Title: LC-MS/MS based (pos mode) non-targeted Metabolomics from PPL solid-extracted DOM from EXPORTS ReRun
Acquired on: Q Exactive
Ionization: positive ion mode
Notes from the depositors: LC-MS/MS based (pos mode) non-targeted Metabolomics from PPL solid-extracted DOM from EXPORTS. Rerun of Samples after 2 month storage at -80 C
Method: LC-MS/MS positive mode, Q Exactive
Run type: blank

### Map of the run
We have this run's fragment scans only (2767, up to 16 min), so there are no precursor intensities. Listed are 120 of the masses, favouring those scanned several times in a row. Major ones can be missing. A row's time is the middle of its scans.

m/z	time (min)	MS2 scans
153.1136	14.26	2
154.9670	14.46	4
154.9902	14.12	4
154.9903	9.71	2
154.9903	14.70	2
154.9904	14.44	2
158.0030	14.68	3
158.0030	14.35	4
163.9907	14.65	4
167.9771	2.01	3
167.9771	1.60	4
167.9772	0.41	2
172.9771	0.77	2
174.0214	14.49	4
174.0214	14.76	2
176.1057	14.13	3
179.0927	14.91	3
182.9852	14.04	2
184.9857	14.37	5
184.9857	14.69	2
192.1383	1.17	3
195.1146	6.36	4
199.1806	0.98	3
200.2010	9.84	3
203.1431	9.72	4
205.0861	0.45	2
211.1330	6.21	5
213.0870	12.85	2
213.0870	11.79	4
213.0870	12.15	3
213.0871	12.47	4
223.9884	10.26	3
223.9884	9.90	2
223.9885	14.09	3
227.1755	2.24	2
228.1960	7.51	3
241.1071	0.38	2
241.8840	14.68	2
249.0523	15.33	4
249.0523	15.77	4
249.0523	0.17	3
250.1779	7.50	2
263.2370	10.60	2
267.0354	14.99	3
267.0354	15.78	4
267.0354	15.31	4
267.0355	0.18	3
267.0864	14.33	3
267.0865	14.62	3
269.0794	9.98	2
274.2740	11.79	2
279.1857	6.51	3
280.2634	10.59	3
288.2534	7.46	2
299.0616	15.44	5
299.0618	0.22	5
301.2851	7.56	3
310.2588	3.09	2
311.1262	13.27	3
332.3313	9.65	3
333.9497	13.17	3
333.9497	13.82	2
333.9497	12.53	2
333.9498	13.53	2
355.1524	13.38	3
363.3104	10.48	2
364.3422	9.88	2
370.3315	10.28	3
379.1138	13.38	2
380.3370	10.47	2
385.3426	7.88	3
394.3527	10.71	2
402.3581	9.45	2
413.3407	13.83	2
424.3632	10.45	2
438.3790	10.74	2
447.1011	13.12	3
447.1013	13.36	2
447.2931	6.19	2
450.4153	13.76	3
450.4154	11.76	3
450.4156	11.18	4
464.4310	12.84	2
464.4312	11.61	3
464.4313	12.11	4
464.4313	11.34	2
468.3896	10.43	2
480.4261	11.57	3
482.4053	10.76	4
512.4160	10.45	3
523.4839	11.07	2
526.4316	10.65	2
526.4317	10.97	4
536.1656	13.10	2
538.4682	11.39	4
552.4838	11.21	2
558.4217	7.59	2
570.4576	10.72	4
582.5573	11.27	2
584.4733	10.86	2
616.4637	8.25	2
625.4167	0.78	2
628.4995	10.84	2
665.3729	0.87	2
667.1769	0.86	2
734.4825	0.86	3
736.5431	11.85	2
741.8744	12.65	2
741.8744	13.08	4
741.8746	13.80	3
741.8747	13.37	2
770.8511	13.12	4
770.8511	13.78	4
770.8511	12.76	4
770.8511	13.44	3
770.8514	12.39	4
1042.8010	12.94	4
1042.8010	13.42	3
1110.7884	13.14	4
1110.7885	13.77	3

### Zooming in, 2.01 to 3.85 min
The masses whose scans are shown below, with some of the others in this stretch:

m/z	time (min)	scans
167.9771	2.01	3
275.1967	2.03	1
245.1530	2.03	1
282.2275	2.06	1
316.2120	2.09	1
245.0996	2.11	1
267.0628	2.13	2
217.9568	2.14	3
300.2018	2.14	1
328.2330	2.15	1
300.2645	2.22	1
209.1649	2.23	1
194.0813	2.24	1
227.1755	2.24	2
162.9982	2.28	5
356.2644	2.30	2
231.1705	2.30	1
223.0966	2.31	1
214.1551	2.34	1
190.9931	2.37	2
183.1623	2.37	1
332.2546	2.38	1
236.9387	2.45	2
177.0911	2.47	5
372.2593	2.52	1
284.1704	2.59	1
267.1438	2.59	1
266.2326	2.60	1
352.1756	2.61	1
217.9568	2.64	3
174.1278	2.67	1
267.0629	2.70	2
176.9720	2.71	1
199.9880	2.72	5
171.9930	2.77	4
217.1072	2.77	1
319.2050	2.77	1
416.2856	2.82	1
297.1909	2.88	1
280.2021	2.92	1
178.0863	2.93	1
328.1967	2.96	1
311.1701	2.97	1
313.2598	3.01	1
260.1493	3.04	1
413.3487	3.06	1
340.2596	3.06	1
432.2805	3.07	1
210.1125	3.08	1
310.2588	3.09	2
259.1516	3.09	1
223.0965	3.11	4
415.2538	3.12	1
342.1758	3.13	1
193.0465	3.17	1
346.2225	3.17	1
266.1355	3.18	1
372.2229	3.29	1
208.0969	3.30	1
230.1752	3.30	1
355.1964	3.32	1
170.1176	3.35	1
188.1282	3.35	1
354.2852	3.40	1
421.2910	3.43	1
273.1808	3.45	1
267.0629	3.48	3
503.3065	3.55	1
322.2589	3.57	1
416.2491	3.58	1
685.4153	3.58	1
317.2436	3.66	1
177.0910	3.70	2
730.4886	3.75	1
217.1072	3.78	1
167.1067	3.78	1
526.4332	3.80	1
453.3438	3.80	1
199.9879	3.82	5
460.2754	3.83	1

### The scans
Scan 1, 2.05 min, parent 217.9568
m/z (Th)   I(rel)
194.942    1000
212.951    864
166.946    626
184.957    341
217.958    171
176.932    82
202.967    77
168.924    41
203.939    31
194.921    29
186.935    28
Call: Reads as inorganic or metal-containing ion. Estimated probability 0.80.

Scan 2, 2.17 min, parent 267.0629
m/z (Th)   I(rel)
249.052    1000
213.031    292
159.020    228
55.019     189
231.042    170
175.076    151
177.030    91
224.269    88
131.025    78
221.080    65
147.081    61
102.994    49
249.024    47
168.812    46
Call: [M+H]+ of C9H15O7P; best candidate, uncertain: 3-[bis(2-carboxyethyl)phosphoryl]propanoic acid, O=C(O)CCP(=O)(CCC(=O)O)CCC(=O)O. Estimated probability 0.54. Likely class: Carboxylic acids and derivatives.
Assigned peaks: 55.019: C3H3O+; 159.020: C6H8O3P+; 213.031: C9H10O4P+ loss of 3 H2O; 231.042: C9H12O5P+ loss of 2 H2O; 249.052: C9H14O6P+ loss of H2O
Chance of each structure for C9H15O7P [M+H]+: 3-[bis(2-carboxyethyl)phosphoryl]propanoic acid, O=C(O)CCP(=O)(CCC(=O)O)CCC(=O)O (0.54); not listed (0.46)

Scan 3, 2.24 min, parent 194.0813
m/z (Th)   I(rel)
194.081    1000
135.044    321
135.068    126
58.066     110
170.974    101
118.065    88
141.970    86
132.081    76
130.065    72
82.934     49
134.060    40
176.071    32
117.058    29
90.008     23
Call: Likely formula C10H11NO3 ([M+H]+, ion C10H12NO3+). Estimated probability 0.76.
Assigned peaks: 58.066: C3H8N+; 118.065: C8H8N+ loss of C2H4O3; 130.065: C9H8N+ loss of CH2O2 + H2O; 132.081: C9H10N+ loss of CH2O3; 134.060: C8H8NO+ loss of C2H4O2; 135.044: C8H7O2+ loss of C2H5NO; 135.068: C8H9NO+•; 176.071: C10H10NO2+ loss of H2O; 194.081: precursor
Chance of each structure for C10H11NO3 [M+H]+: N-acetyldopamine quinone methide, CC(=O)NCC=C1C=CC(=O)C(O)=C1 (0.16); 4-(acetamidomethyl)benzoic acid, CC(=O)NCc1ccc(C(=O)O)cc1 (0.04); not listed (0.80)

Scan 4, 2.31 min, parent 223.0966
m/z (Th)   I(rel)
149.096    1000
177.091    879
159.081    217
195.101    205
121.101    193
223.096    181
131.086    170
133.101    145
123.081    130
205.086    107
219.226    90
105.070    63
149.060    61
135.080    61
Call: Likely formula C12H14O4 ([M+H]+, ion C12H15O4+). Estimated probability 0.85.
Assigned peaks: 105.070: C8H9+; 121.101: C9H13+; 123.081: C8H11O+; 131.086: C10H11+ loss of C2H4O4; 133.101: C10H13+ loss of C2H2O4; 135.080: C9H11O+ loss of C3H4O3; 149.060: C9H9O2+ loss of C3H6O2; 149.096: C10H13O+ loss of C2H2O3; 159.081: C11H11O+ loss of CH2O2 + H2O; 177.091: C11H13O2+ loss of CH2O2; 205.086: C12H13O3+ loss of H2O; 223.096: precursor

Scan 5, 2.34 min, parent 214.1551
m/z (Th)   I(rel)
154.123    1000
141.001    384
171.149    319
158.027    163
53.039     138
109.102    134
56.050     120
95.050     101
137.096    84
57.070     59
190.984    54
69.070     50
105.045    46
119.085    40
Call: Likely formula C10H19N3O2 ([M+H]+, ion C10H20N3O2+). Estimated probability 0.85.
Assigned peaks: 53.039: C4H5+; 56.050: C3H6N+; 57.070: C4H9+; 69.070: C5H9+; 95.050: C6H7O+; 105.045: C6H5N2+; 109.102: C8H13+; 137.096: C9H13O+ loss of CH7N3O; 154.123: C9H16NO+ loss of CH4N2O; 171.149: C9H19N2O+ loss of HNCO

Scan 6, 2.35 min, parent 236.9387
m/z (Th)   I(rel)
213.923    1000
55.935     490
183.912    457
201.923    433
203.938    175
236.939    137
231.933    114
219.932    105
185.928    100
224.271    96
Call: Reads as inorganic or metal-containing ion. Estimated probability 0.80.

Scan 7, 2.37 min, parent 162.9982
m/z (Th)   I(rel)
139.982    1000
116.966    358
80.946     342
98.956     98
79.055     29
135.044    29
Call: Reads as inorganic or metal-containing ion. Estimated probability 0.80.

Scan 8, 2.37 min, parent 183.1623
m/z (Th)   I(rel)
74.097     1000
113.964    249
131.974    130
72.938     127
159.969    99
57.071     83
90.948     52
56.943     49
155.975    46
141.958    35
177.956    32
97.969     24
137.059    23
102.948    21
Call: Small ions: 74.097 C4H12N+. No formula scored well. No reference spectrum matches.

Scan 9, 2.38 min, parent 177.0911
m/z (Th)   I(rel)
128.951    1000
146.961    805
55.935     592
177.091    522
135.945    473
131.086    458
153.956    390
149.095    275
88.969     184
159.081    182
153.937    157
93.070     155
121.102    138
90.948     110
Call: Tentative composition C11H13O2+. Some main peaks are unassigned, so the spectrum may be mixed.

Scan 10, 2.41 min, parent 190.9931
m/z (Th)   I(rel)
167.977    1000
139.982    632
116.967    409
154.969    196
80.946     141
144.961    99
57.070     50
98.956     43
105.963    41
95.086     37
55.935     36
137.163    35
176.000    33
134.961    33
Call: Reads as inorganic or metal-containing ion. Estimated probability 0.80.

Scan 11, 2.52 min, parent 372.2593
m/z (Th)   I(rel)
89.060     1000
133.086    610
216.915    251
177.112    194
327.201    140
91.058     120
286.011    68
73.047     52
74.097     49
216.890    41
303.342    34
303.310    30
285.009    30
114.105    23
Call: Likely formula C16H34O8 ([M+NH4]+, ion C16H38NO8+). Estimated probability 0.96. Likely class: Organooxygen compounds.
Assigned peaks: 89.060: C4H9O2+; 133.086: C6H13O3+; 177.112: C8H17O4+; 327.201: C14H31O8+ loss of C2H7N
Chance of each structure for C16H34O8 [M+NH4]+: CCOCCOCCOCCOCCOCCOCCOCCO (0.19); CC(C)(C)OOCCOCCOCCOCCOCCOCCO (in silico) (0.09); not listed (0.72)

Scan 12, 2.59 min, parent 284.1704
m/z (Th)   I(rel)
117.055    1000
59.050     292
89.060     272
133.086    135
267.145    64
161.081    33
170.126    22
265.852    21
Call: [M+NH4]+ of C11H22O7; best candidate, uncertain: COC(=O)COCCOCCOCCOCCO. Estimated probability 0.67.
Assigned peaks: 59.050: C3H7O+; 89.060: C4H9O2+; 117.055: C5H9O3+; 133.086: C6H13O3+; 267.145: C11H23O7+ loss of NH3
Chance of each structure for C11H22O7 [M+NH4]+: COC(=O)COCCOCCOCCOCCO (0.67); not listed (0.33)

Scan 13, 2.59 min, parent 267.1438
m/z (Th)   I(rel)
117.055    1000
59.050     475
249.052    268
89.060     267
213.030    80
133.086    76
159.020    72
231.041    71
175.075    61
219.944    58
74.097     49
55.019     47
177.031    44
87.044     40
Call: Elutes with scan 12, and together they fit one molecule, C11H22O7, as [M+NH4]+ there and [M+H]+ here. That would make the ion C11H23O7+.
Assigned peaks: 55.019: C3H3O+; 59.050: C3H7O+; 87.044: C4H7O2+; 89.060: C4H9O2+; 117.055: C5H9O3+; 133.086: C6H13O3+
Chance of each structure for C11H22O7 [M+H]+: COC(=O)COCCOCCOCCOCCO (0.26); not listed (0.74)

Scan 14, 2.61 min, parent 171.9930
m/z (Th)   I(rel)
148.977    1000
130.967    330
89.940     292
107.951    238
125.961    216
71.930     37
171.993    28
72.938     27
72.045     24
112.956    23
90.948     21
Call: Reads as inorganic or metal-containing ion. Estimated probability 0.80.

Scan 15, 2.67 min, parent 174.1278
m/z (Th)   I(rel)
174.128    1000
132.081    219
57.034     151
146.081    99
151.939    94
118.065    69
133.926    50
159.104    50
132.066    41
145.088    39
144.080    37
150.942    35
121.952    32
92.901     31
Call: Tentative composition C12H16N+. The call may need more than this one scan.

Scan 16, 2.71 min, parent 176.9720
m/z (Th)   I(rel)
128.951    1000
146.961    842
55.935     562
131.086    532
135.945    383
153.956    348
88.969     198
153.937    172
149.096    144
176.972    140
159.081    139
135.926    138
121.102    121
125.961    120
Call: Reads as inorganic or metal-containing ion. Estimated probability 0.80.

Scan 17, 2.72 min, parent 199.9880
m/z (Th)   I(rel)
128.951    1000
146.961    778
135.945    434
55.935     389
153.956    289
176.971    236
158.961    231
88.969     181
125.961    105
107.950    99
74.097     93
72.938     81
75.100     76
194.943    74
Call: Reads as inorganic or metal-containing ion. Estimated probability 0.80.

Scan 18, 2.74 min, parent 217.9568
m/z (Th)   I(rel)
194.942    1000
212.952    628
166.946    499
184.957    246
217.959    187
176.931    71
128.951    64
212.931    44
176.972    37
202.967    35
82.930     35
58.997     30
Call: Reads as inorganic or metal-containing ion. Estimated probability 0.80.

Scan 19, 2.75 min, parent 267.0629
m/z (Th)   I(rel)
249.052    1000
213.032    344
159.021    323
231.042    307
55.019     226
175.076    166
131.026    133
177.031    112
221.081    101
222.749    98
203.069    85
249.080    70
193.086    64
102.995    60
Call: [M+H]+ of C9H15O7P; best candidate, uncertain: 3-[bis(2-carboxyethyl)phosphoryl]propanoic acid, O=C(O)CCP(=O)(CCC(=O)O)CCC(=O)O. Estimated probability 0.53. Likely class: Carboxylic acids and derivatives.
Assigned peaks: 55.019: C3H3O+; 159.021: C6H8O3P+; 177.031: C6H10O4P+ loss of C3H6O3; 213.032: C9H10O4P+ loss of 3 H2O; 231.042: C9H12O5P+ loss of 2 H2O; 249.052: C9H14O6P+ loss of H2O
Chance of each structure for C9H15O7P [M+H]+: 3-[bis(2-carboxyethyl)phosphoryl]propanoic acid, O=C(O)CCP(=O)(CCC(=O)O)CCC(=O)O (0.53); not listed (0.47)

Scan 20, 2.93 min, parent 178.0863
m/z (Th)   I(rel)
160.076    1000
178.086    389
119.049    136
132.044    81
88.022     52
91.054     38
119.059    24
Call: Ion formula C10H12NO2+; adduct and structure open. Estimated probability 1.00.
Assigned peaks: 119.049: C8H7O+ loss of C2H5NO; 132.044: C8H6NO+ loss of C2H6O; 160.076: C10H10NO+ loss of H2O; 178.086: precursor
Chance of each structure for C10H11NO2 [M+H]+: 2-oxo-N-(p-tolyl)propanamide, CC(=O)C(=O)Nc1ccc(C)cc1 (0.06); 5-Hydroxytryptophol, OCCc1c[nH]c2ccc(O)cc12 (0.05); not listed (0.89)

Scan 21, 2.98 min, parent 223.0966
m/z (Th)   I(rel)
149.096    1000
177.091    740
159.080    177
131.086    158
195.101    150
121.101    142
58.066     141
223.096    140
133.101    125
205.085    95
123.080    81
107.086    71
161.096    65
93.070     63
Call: Likely formula C12H14O4 ([M+H]+, ion C12H15O4+). Estimated probability 0.85.
Assigned peaks: 93.070: C7H9+; 107.086: C8H11+; 121.101: C9H13+; 123.080: C8H11O+; 131.086: C10H11+ loss of C2H4O4; 133.101: C10H13+ loss of C2H2O4; 149.096: C10H13O+ loss of C2H2O3; 159.080: C11H11O+ loss of CH2O2 + H2O; 161.096: C11H13O+ loss of CH2O3; 177.091: C11H13O2+ loss of CH2O2; 195.101: C11H15O3+ loss of CO; 205.085: C12H13O3+ loss of H2O; 223.096: precursor

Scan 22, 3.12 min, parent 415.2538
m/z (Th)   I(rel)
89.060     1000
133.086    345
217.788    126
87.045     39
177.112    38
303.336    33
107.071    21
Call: Best structure, with high confidence: Nonaethylene glycol, OCCOCCOCCOCCOCCOCCOCCOCCOCCO (C18H38O10, [M+H]+). Estimated probability 0.91. Likely class: Organooxygen compounds.
Assigned peaks: 89.060: C4H9O2+ (piece *CCOCCO); 133.086: C6H13O3+ (piece *CCOCCOCCO)
Chance of each structure for C18H38O10 [M+H]+: Nonaethylene glycol, OCCOCCOCCOCCOCCOCCOCCOCCOCCO (0.91); not listed (0.09)

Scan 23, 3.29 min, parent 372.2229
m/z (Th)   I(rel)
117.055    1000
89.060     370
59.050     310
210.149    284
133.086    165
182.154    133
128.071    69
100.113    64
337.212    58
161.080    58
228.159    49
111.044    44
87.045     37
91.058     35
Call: Ion formula C15H34NO9+; adduct and structure open. Estimated probability 0.99. Likely class: Carboxylic acids and derivatives.
Assigned peaks: 59.050: C3H7O+; 89.060: C4H9O2+; 111.044: C6H7O2+; 117.055: C5H9O3+; 133.086: C6H13O3+; 161.080: C7H13O4+; 182.154: C11H20NO+; 210.149: C12H20NO2+

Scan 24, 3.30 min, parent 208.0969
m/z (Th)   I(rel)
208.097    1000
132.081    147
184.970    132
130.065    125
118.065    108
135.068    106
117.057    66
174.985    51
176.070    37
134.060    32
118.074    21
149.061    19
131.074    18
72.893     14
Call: Ion formula C11H14NO3+; adduct and structure open. Estimated probability 1.00.
Assigned peaks: 117.057: C8H7N+•; 118.065: C8H8N+ loss of C3H6O3; 130.065: C9H8N+ loss of C2H6O3; 131.074: C9H9N+•; 132.081: C9H10N+ loss of C2H4O3; 134.060: C8H8NO+ loss of C3H6O2; 135.068: C8H9NO+•; 149.061: C9H9O2+ loss of C2H5NO; 176.070: C10H10NO2+ loss of CH4O; 208.097: precursor
Chance of each structure for C11H13NO3 [M+H]+: Toloxatone, Cc1cccc(N2CC(CO)OC2=O)c1 (0.31); not listed (0.69)

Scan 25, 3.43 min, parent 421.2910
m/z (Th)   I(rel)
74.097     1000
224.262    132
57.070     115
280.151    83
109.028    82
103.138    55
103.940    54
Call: Small ions: 74.097 C4H12N+, 57.070 C4H9+. Tentative formulas, best first: C20H41N2O7+, score 0.24. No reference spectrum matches.

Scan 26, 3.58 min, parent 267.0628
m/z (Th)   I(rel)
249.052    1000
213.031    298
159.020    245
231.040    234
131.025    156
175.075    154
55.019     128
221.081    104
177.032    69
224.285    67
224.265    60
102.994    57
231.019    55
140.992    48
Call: Tentative composition C9H16O7P+.

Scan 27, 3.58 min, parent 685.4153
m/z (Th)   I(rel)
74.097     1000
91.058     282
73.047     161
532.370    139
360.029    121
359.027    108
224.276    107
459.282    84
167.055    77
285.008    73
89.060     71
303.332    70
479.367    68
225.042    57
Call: Small ions: 89.060 C4H9O2+, 74.097 C4H12N+. No formula scored well. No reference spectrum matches.

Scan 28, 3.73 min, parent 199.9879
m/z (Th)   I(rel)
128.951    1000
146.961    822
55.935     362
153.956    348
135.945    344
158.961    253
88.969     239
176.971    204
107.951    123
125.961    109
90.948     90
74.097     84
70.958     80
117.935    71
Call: Reads as inorganic or metal-containing ion. Estimated probability 0.80.

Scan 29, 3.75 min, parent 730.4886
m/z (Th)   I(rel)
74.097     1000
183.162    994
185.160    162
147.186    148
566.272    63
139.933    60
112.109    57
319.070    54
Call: Small ions: 74.097 C4H12N+. Tentative formulas, best first: C42H68NO9+, score 0.34. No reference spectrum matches.

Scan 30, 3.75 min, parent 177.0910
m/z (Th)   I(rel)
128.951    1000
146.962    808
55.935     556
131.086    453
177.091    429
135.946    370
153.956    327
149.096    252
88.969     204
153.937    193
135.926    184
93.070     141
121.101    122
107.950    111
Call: Tentative composition C11H13O2+. Some main peaks are unassigned, so the spectrum may be mixed.

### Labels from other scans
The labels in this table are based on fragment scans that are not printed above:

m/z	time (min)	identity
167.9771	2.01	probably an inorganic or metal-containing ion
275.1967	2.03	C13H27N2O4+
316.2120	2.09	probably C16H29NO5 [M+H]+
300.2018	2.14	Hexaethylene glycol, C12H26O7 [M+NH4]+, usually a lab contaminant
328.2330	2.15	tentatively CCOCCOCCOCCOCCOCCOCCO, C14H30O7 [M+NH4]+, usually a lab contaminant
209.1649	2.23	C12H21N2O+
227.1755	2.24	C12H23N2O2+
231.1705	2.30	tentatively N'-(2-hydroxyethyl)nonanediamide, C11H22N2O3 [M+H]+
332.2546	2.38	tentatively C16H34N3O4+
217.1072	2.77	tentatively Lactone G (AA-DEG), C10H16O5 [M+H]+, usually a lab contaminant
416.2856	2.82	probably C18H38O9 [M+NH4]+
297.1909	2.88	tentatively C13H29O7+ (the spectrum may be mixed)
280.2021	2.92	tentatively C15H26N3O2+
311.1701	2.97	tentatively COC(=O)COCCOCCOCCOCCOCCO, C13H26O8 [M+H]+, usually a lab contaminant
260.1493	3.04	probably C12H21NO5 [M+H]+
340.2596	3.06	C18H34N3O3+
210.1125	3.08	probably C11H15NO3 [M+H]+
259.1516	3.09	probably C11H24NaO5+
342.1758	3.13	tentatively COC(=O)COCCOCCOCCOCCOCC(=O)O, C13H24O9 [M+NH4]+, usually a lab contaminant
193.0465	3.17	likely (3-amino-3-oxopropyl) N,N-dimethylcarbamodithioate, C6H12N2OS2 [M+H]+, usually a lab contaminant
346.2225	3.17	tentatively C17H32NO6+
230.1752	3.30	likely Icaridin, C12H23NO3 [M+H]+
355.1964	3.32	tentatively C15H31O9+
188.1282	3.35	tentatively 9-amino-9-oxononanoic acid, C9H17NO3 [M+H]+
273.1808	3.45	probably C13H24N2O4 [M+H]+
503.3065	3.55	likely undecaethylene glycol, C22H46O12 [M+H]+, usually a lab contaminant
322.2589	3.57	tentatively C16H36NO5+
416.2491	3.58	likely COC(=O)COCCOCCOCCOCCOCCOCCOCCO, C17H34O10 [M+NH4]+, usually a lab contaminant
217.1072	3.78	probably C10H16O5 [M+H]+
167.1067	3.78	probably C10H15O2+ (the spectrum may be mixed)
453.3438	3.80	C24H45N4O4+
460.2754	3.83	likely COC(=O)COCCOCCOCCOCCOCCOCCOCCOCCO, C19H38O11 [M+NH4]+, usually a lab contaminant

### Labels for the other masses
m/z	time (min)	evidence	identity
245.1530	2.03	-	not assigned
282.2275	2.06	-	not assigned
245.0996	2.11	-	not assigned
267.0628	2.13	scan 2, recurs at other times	tentatively 3-[bis(2-carboxyethyl)phosphoryl]propanoic acid, C9H15O7P [M+H]+ (perhaps background, or a peak's tail)
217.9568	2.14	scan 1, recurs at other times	probably an inorganic or metal-containing ion (perhaps background, or a peak's tail)
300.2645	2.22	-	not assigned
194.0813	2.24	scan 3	probably C10H11NO3 [M+H]+
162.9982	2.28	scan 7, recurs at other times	probably an inorganic or metal-containing ion (perhaps background, or a peak's tail)
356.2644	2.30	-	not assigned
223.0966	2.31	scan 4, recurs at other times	probably C12H14O4 [M+H]+ (perhaps background, or a peak's tail)
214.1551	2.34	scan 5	probably C10H19N3O2 [M+H]+
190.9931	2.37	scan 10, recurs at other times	probably an inorganic or metal-containing ion (perhaps background, or a peak's tail)
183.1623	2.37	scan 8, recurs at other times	not assigned (perhaps background, or a peak's tail)
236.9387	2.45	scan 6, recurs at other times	probably an inorganic or metal-containing ion (perhaps background, or a peak's tail)
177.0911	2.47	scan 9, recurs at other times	tentatively C11H13O2+ (the spectrum may be mixed) (perhaps background, or a peak's tail)
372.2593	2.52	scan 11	probably C16H34O8 [M+NH4]+
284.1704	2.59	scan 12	tentatively COC(=O)COCCOCCOCCOCCO, C11H22O7 [M+NH4]+, usually a lab contaminant
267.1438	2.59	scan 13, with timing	probably [M+H]+ of the molecule that gives 284.1704 (tentatively COC(=O)COCCOCCOCCOCCO), usually a lab contaminant
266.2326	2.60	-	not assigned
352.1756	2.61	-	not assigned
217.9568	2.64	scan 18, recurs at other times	probably an inorganic or metal-containing ion (perhaps background, or a peak's tail)
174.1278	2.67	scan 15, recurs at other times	tentatively C12H16N+ (perhaps background, or a peak's tail)
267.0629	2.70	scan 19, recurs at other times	tentatively 3-[bis(2-carboxyethyl)phosphoryl]propanoic acid, C9H15O7P [M+H]+ (perhaps background, or a peak's tail)
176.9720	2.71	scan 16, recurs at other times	probably an inorganic or metal-containing ion (perhaps background, or a peak's tail)
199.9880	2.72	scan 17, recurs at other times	probably an inorganic or metal-containing ion (perhaps background, or a peak's tail)
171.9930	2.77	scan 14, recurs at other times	probably an inorganic or metal-containing ion (perhaps background, or a peak's tail)
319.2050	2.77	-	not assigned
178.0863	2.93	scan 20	C10H12NO2+
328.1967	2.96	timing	probably [M+NH4]+ of the molecule that gives 311.1701 (tentatively COC(=O)COCCOCCOCCOCCOCCO), usually a lab contaminant
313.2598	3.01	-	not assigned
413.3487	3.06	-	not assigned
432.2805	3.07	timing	probably [M+NH4]+ of the molecule that gives 415.2538 (Nonaethylene glycol), usually a lab contaminant
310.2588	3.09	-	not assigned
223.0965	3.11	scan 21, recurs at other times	probably C12H14O4 [M+H]+ (perhaps background, or a peak's tail)
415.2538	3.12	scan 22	Nonaethylene glycol, C18H38O10 [M+H]+, usually a lab contaminant
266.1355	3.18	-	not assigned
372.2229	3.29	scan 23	C15H34NO9+, in a PEG-type series, so probably a contaminant
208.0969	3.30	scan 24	C11H14NO3+
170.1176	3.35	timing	probably [M+H-H2O]+ of the molecule that gives 188.1282 (tentatively 9-amino-9-oxononanoic acid)
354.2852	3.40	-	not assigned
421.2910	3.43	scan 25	not assigned
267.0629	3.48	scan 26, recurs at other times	tentatively C9H16O7P+ (perhaps background, or a peak's tail)
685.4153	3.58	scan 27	not assigned
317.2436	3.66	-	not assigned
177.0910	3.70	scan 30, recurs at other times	tentatively C11H13O2+ (the spectrum may be mixed) (perhaps background, or a peak's tail)
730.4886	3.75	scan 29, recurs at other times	not assigned (perhaps background, or a peak's tail)
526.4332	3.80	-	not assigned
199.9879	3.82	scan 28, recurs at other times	probably an inorganic or metal-containing ion (perhaps background, or a peak's tail)

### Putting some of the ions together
- At 2.59 min, 2 masses probably come from one molecule, tentatively COC(=O)COCCOCCOCCOCCO (C11H22O7), usually a lab contaminant: 284.1704 [M+NH4]+ and 267.1438 [M+H]+.
- At 2.97 min, 2 masses probably come from one molecule, tentatively COC(=O)COCCOCCOCCOCCOCCO (C13H26O8), usually a lab contaminant: 311.1701 [M+H]+ and 328.1967 [M+NH4]+.
- At 3.12 min, 2 masses probably come from one molecule, Nonaethylene glycol (C18H38O10), usually a lab contaminant: 415.2538 [M+H]+ and 432.2805 [M+NH4]+.
- At 3.35 min, 2 masses probably come from one molecule, tentatively 9-amino-9-oxononanoic acid (C9H17NO3): 188.1282 [M+H]+ and 170.1176 [M+H-H2O]+.